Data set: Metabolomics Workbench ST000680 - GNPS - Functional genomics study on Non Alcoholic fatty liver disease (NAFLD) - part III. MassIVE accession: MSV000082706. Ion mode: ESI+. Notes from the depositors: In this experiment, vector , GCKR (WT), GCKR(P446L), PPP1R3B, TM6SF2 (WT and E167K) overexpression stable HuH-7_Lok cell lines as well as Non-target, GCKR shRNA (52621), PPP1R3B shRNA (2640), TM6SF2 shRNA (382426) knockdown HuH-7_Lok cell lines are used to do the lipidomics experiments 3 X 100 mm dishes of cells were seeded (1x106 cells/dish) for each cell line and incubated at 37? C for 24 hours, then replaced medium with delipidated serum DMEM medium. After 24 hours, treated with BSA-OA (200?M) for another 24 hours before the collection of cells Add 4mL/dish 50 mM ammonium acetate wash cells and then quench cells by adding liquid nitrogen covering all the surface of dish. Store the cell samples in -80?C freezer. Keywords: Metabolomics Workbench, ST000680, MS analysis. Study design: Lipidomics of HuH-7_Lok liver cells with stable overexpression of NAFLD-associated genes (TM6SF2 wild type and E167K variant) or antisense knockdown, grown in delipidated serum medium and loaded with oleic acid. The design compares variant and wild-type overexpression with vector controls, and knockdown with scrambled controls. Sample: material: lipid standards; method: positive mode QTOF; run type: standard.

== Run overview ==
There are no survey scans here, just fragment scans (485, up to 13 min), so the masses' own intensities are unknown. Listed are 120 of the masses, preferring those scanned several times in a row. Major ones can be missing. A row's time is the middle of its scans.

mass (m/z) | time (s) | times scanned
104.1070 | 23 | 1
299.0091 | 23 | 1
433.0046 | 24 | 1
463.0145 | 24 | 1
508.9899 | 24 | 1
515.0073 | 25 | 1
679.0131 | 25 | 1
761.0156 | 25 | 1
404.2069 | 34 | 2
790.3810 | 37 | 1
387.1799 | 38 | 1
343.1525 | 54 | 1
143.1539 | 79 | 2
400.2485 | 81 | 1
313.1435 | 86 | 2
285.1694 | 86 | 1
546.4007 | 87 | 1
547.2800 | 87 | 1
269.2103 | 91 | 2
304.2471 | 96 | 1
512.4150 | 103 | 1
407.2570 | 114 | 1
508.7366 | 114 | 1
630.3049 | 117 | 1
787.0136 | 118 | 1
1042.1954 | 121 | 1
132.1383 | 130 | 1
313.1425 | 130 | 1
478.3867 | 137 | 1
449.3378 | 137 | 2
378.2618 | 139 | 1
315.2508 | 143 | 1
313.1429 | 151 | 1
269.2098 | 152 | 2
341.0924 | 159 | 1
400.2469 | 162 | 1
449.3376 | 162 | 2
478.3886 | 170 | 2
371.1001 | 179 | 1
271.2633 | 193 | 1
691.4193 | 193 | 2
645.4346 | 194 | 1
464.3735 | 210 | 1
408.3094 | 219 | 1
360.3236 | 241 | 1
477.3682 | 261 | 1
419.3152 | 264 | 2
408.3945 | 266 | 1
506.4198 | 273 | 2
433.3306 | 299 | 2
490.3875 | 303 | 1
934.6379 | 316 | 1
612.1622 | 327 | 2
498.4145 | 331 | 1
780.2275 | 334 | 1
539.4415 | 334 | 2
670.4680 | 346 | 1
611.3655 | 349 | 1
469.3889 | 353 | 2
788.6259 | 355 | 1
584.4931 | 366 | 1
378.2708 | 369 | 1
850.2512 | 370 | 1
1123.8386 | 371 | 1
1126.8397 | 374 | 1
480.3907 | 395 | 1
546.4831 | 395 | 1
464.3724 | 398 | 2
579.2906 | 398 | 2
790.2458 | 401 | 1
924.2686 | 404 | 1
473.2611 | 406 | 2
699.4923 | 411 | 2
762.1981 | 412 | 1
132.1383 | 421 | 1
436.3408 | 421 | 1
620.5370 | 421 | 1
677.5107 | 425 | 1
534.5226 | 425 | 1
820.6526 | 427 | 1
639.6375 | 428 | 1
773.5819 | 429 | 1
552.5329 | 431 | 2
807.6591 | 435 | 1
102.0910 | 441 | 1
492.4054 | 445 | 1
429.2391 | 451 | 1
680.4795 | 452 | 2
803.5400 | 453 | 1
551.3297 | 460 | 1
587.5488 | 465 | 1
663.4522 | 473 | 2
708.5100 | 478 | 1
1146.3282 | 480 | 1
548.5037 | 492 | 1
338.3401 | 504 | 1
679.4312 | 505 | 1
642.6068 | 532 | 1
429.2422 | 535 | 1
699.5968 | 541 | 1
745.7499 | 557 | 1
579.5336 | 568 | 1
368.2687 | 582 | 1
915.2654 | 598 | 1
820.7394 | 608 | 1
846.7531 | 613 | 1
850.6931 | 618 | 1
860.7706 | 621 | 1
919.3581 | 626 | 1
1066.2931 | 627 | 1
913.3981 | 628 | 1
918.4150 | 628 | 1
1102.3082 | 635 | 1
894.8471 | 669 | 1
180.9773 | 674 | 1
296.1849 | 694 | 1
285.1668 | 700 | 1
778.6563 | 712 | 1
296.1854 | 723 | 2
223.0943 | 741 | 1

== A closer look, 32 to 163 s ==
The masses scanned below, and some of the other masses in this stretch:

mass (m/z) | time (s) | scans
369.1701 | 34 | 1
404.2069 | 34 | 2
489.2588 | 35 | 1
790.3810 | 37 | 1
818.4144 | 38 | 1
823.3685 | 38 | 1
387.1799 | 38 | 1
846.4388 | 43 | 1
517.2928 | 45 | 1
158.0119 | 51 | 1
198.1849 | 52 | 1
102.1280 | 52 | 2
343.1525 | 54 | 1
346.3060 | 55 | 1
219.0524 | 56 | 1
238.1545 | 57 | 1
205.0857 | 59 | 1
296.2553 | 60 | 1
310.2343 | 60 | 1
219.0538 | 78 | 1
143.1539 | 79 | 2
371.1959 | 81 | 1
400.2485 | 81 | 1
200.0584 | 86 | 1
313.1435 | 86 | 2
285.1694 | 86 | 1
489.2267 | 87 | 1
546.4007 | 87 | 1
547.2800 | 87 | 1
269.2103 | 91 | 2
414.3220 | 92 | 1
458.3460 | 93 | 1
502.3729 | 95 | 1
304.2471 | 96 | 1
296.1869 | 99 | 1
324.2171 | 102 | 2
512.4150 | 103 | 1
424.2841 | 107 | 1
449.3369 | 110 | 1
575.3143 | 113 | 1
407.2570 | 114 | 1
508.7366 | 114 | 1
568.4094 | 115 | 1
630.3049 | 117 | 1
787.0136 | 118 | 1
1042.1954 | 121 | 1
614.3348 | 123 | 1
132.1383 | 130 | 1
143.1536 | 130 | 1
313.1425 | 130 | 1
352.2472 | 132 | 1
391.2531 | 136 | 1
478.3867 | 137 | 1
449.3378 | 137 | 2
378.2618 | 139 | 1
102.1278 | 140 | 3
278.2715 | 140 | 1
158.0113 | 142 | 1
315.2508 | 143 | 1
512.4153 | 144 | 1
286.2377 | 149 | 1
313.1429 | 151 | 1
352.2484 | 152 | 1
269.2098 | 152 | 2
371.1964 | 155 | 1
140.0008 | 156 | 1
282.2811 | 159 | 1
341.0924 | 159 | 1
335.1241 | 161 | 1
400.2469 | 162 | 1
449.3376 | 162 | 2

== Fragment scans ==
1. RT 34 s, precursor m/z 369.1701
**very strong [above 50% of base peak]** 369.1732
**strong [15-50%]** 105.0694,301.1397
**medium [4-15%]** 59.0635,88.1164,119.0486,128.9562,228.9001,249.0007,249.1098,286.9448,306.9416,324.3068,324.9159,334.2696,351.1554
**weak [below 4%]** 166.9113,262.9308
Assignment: Best ion formula, uncertain: C22H25O5+. This ion alone may not settle the call.
Assigned peaks:
  369.1732 C22H25O5+ precursor
  351.1554 C22H23O4+
  301.1397 C18H21O4+
  249.1098 C14H17O4+
  119.0486 C8H7O+
  105.0694 C8H9+

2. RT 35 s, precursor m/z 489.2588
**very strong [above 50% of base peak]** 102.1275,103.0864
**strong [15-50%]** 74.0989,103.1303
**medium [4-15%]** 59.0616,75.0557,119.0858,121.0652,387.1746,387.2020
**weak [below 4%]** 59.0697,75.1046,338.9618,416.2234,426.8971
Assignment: Best ion formula, uncertain: C26H37N2O7+. This ion alone may not settle the call.
Assigned peaks:
  121.0652 C8H9O+
  119.0858 C9H11+
  103.0864 C4H11N2O+
  102.1275 C6H16N+
  75.0557 C2H7N2O+
  59.0616 C2H7N2+

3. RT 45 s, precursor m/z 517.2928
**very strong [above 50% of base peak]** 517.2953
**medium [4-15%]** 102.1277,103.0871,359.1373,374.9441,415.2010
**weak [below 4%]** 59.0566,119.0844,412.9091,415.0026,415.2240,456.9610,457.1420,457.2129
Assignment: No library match. No confident formula. Low-mass fragments fit 103.0871 C4H11N2O+, 102.1277 C6H16N+.

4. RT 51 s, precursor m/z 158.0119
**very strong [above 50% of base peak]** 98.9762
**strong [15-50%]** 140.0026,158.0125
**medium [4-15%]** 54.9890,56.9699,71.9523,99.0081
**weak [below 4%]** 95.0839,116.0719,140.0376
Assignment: Reads as inorganic or metal-containing ion.

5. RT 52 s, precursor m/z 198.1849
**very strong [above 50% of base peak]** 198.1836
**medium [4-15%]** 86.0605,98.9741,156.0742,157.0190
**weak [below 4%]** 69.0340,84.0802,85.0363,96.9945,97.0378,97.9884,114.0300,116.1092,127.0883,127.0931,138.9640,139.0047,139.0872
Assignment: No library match. No confident formula. Low-mass fragments fit 86.0605 C4H8NO+, 84.0802 C5H10N+.

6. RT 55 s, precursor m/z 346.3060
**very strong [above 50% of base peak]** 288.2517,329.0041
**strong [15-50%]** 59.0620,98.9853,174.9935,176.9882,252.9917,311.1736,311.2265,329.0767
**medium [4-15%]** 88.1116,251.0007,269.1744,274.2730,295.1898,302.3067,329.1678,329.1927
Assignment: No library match. No confident formula. Low-mass fragments fit 88.1116 C5H14N+, 59.0620 C2H7N2+.

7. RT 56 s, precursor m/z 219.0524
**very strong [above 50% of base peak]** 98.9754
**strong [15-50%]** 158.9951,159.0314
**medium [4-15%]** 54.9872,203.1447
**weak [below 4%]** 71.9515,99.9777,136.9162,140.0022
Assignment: Reads as metal adduct ion.

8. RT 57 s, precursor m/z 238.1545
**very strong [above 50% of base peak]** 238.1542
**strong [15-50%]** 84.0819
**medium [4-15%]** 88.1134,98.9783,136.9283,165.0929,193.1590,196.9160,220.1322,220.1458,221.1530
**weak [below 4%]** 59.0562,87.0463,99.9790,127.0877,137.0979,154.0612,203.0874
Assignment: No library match. Candidate ion formulas, none certain: C12H20N3O2+, score 0.55. Under C12H20N3O2+: assigned ions: 220.1458 C12H18N3O+, 154.0612 C6H8N3O2+, 127.0877 C6H11N2O+, 88.1134 C5H14N+, 84.0819 C5H10N+.

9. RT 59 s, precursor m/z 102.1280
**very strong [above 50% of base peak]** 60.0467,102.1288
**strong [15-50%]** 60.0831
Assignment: Best ion formula, uncertain: C6H16N+.

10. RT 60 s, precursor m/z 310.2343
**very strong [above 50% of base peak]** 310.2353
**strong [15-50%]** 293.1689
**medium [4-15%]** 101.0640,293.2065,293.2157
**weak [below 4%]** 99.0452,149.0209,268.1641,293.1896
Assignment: Best ion formula, uncertain: C16H33NNaO3+. This ion alone may not settle the call.

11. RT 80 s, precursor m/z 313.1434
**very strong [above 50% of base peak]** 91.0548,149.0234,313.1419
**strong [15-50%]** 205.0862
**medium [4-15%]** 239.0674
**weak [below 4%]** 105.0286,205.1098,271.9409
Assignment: [M+H]+ of C19H20O4; probably Benzyl butyl phthalate, CCCCOC(=O)c1ccccc1C(=O)OCc1ccccc1 or a near isomer. Likely class: Benzene and substituted derivatives.
Candidates for C19H20O4 [M+H]+, with the chance of each:
  48% Benzyl butyl phthalate, CCCCOC(=O)c1ccccc1C(=O)OCc1ccccc1
  52% none of these
Assigned peaks:
  313.1419 C19H21O4+ precursor
  239.0674 C15H11O3+
  205.0862 C12H13O3+
  149.0234 C8H5O3+
  91.0548 C7H7+

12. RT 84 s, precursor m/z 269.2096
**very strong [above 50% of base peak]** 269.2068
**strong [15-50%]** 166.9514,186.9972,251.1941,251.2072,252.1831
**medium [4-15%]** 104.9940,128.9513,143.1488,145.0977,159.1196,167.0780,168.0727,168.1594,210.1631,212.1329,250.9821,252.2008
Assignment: Best ion formula, uncertain: C14H30NaO3+. This ion alone may not settle the call.

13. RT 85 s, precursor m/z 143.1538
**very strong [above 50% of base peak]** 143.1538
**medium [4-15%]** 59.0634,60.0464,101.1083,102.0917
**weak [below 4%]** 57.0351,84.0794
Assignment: Likely formula C8H18N2 ([M+H]+, ion C8H19N2+).

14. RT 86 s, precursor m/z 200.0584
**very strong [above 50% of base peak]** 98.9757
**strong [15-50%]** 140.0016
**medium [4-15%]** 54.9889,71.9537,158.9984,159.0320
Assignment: Probably not a sample metabolite as such: calcium adduct ion, CaC7H14NO3+.

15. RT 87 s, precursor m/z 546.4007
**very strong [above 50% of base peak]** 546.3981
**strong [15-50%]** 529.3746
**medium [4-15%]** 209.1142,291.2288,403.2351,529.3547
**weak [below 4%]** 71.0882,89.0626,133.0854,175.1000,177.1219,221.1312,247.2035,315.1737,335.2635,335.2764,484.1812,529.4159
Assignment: Likely formula C29H52O8 ([M+NH4]+, ion C29H56NO8+). This scan alone may not settle the call.
Candidates for C29H52O8 [M+NH4]+, with the chance of each:
  28% CCCCCCC(C)(C)c1ccc(OCCOCCOCCOCCOCCOCCOCCO)cc1
  13% CCCCCCCCCc1ccc(OCCOCCOCCOCCOCCOCCOCCO)cc1
  4% CCC(C)CCC(CC)c1ccc(OCCOCCOCCOCCOCCOCCOCCO)cc1
  4% CC(C)CCCCCCc1ccc(OCCOCCOCCOCCOCCOCCOCCO)cc1
  51% none of these
Assigned peaks:
  546.3981 C29H56NO8+ precursor
  529.3746 C29H53O8+
  403.2351 C20H35O8+
  335.2764 C18H39O5+
  291.2288 C19H31O2+
  247.2035 C17H27O+
  221.1312 C17H17+

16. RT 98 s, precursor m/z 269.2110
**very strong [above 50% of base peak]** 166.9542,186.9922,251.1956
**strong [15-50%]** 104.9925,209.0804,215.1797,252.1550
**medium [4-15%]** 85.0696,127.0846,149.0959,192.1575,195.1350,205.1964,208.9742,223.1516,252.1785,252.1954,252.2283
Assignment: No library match. No confident formula. Neutral losses: 3 H2O to 215.1797.

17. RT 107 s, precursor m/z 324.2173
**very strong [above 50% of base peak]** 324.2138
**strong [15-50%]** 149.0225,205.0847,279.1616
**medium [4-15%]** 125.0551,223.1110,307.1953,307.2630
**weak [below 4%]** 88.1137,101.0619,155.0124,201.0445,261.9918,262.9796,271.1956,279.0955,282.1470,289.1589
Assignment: Best ion formula, uncertain: C18H30NO4+. This scan alone may not settle the call.
Assigned peaks:
  324.2138 C18H30NO4+ precursor
  279.1616 C16H23O4+
  149.0225 C8H5O3+
  88.1137 C5H14N+

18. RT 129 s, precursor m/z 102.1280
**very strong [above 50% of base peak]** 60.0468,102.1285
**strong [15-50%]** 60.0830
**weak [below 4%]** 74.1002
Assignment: Best ion formula, uncertain: C6H16N+.

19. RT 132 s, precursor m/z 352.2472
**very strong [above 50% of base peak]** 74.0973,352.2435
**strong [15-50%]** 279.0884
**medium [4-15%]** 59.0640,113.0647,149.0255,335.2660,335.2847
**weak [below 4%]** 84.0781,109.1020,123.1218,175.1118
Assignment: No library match. Candidate ion formulas, none certain: C20H34NO4+, score 0.33. Low-mass fragments fit 74.0973 C4H12N+.

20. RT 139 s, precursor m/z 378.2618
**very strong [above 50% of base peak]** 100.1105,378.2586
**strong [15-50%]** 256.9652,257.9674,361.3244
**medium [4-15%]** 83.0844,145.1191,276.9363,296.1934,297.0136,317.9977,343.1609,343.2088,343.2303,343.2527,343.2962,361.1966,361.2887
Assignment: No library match. No confident formula. Low-mass fragments fit 100.1105 C6H14N+, 83.0844 C6H11+.

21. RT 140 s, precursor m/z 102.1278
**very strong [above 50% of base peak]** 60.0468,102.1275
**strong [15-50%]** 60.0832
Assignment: Best ion formula, uncertain: C6H16N+.

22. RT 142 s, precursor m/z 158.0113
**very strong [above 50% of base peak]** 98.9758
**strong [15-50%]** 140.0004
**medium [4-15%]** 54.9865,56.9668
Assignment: Reads as inorganic or metal-containing ion.

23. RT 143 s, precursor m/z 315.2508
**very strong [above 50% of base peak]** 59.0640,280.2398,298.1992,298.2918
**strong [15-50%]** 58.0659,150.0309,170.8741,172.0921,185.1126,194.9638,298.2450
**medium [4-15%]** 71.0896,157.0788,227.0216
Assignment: Best ion formula, uncertain: C18H35O4+. This scan alone may not settle the call.

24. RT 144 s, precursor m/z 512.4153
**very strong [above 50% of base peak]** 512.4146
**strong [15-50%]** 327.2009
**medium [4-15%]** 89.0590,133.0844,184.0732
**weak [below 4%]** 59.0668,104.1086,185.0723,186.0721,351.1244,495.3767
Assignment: Likely formula C26H54O8 ([M+NH4]+, ion C26H58NO8+). Likely class: Organooxygen compounds.
Candidates for C26H54O8 [M+NH4]+, with the chance of each:
  36% Dodecylheptaglycol, CCCCCCCCCCCCOCCOCCOCCOCCOCCOCCOCCO
  4% CCCCCCCC(CCCC)OCCOCCOCCOCCOCCOCCOCCO
  4% CCCCCCCCCCC(C)OCCOCCOCCOCCOCCOCCOCCO (in silico)
  56% none of these
Assigned peaks:
  512.4146 C26H58NO8+ precursor
  327.2009 C14H31O8+
  133.0844 C6H13O3+
  89.0590 C4H9O2+

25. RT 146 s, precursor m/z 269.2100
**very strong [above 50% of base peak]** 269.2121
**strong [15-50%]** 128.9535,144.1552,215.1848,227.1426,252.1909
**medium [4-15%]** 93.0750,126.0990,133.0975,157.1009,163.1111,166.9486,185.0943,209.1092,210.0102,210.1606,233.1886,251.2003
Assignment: Best ion formula, uncertain: C16H29O3+. This ion alone may not settle the call.

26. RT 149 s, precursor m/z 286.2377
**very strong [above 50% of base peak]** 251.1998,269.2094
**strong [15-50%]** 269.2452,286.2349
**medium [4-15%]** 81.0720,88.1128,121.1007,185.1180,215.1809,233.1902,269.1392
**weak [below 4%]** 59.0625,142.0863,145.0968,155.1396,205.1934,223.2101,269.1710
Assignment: Best ion formula, uncertain: C16H32NO3+.
Assigned peaks:
  286.2349 C16H32NO3+ precursor
  269.2094 C16H29O3+
  251.1998 C16H27O2+
  233.1902 C16H25O+
  215.1809 C16H23+
  185.1180 C10H17O3+
  121.1007 C9H13+
  88.1128 C5H14N+

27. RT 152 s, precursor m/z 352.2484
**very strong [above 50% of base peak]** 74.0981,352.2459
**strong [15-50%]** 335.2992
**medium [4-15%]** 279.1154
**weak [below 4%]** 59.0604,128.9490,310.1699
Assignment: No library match. Candidate ion formulas, none certain: C20H34NO4+, score 0.48. Low-mass fragments fit 74.0981 C4H12N+.

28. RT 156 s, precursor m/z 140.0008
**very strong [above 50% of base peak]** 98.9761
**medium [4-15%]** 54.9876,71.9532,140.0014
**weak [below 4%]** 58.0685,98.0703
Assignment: Reads as inorganic or metal-containing ion.

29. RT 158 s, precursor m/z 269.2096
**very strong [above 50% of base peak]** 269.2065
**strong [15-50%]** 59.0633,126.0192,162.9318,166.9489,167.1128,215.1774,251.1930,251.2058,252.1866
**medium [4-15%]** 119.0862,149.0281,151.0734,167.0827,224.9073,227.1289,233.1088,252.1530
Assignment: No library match. No confident formula. Neutral losses: 3 H2O to 215.1774.

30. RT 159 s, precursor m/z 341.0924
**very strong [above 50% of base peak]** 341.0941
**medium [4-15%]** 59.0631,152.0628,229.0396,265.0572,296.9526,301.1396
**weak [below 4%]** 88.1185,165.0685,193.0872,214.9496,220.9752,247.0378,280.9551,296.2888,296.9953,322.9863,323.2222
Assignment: Best ion formula, uncertain: C19H18O4P+.

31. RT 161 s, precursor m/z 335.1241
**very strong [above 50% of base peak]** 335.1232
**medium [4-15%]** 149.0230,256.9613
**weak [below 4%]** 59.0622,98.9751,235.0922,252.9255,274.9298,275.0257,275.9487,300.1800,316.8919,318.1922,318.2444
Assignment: The ion is C19H20NaO4+. This ion alone may not settle the call.

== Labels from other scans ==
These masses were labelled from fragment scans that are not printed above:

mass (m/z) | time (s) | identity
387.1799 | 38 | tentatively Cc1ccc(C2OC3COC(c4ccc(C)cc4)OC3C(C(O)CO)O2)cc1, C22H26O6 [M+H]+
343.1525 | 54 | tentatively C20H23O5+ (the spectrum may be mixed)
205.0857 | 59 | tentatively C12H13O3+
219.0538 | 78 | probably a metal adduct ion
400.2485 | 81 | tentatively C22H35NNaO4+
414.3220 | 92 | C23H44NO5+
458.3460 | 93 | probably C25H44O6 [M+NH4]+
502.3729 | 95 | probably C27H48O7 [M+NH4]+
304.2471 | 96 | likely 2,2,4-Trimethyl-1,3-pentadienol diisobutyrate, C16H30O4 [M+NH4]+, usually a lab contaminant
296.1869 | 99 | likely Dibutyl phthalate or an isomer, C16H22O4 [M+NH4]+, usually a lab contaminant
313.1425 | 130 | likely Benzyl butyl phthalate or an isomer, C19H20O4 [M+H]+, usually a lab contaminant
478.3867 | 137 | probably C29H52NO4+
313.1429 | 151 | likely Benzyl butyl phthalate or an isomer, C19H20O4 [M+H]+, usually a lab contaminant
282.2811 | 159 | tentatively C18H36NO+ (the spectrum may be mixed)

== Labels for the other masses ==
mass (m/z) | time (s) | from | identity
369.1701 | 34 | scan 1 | tentatively C22H25O5+
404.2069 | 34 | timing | probably [M+NH4]+ of the molecule that gives 387.1799 (C22H26O6)
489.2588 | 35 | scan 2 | tentatively C26H37N2O7+
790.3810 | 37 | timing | probably [2M+NH4]+ of the molecule that gives 387.1799 (C22H26O6)
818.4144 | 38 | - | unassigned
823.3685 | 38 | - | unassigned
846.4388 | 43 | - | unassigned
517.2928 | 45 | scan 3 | unassigned
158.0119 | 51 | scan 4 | probably an inorganic or metal-containing ion
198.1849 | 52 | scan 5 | unassigned
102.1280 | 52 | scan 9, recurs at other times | tentatively C6H16N+ (perhaps background, or a peak's tail)
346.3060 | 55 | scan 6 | unassigned
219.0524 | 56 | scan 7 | probably a metal adduct ion
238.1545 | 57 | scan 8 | unassigned
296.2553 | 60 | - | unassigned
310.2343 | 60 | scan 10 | tentatively C16H33NNaO3+
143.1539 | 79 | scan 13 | probably C8H18N2 [M+H]+
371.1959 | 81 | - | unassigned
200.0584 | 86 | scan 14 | probably a calcium adduct ion
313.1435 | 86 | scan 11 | likely Benzyl butyl phthalate or an isomer, C19H20O4 [M+H]+, usually a lab contaminant
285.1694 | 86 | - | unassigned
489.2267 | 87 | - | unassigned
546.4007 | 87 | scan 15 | probably C29H52O8 [M+NH4]+
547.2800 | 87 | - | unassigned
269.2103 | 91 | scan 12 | tentatively C14H30NaO3+
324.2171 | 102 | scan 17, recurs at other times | tentatively C18H30NO4+ (perhaps background, or a peak's tail)
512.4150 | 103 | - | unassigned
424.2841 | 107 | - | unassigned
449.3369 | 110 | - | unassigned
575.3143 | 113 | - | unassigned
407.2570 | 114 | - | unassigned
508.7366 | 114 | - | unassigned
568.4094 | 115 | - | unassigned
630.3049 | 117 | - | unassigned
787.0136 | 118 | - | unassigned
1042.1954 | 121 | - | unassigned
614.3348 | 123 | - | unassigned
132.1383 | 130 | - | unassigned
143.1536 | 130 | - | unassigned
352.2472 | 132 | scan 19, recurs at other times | unassigned (perhaps background, or a peak's tail)
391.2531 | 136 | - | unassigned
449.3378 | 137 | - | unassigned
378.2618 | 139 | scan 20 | unassigned
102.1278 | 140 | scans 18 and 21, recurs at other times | tentatively C6H16N+ (perhaps background, or a peak's tail)
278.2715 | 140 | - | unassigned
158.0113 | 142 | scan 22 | probably an inorganic or metal-containing ion
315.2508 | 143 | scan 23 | tentatively C18H35O4+
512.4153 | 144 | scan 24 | probably C26H54O8 [M+NH4]+
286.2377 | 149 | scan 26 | tentatively C16H32NO3+
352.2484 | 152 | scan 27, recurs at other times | unassigned (perhaps background, or a peak's tail)
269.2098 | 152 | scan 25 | tentatively C16H29O3+
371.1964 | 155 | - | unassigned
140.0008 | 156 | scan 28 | probably an inorganic or metal-containing ion
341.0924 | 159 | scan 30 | tentatively C19H18O4P+
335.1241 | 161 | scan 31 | probably C19H20NaO4+
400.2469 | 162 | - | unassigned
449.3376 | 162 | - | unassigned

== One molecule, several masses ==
- At 38 s, 3 masses probably come from one molecule, tentatively Cc1ccc(C2OC3COC(c4ccc(C)cc4)OC3C(C(O)CO)O2)cc1 (C22H26O6): 387.1799 [M+H]+, 404.2069 [M+NH4]+ and 790.3810 [2M+NH4]+.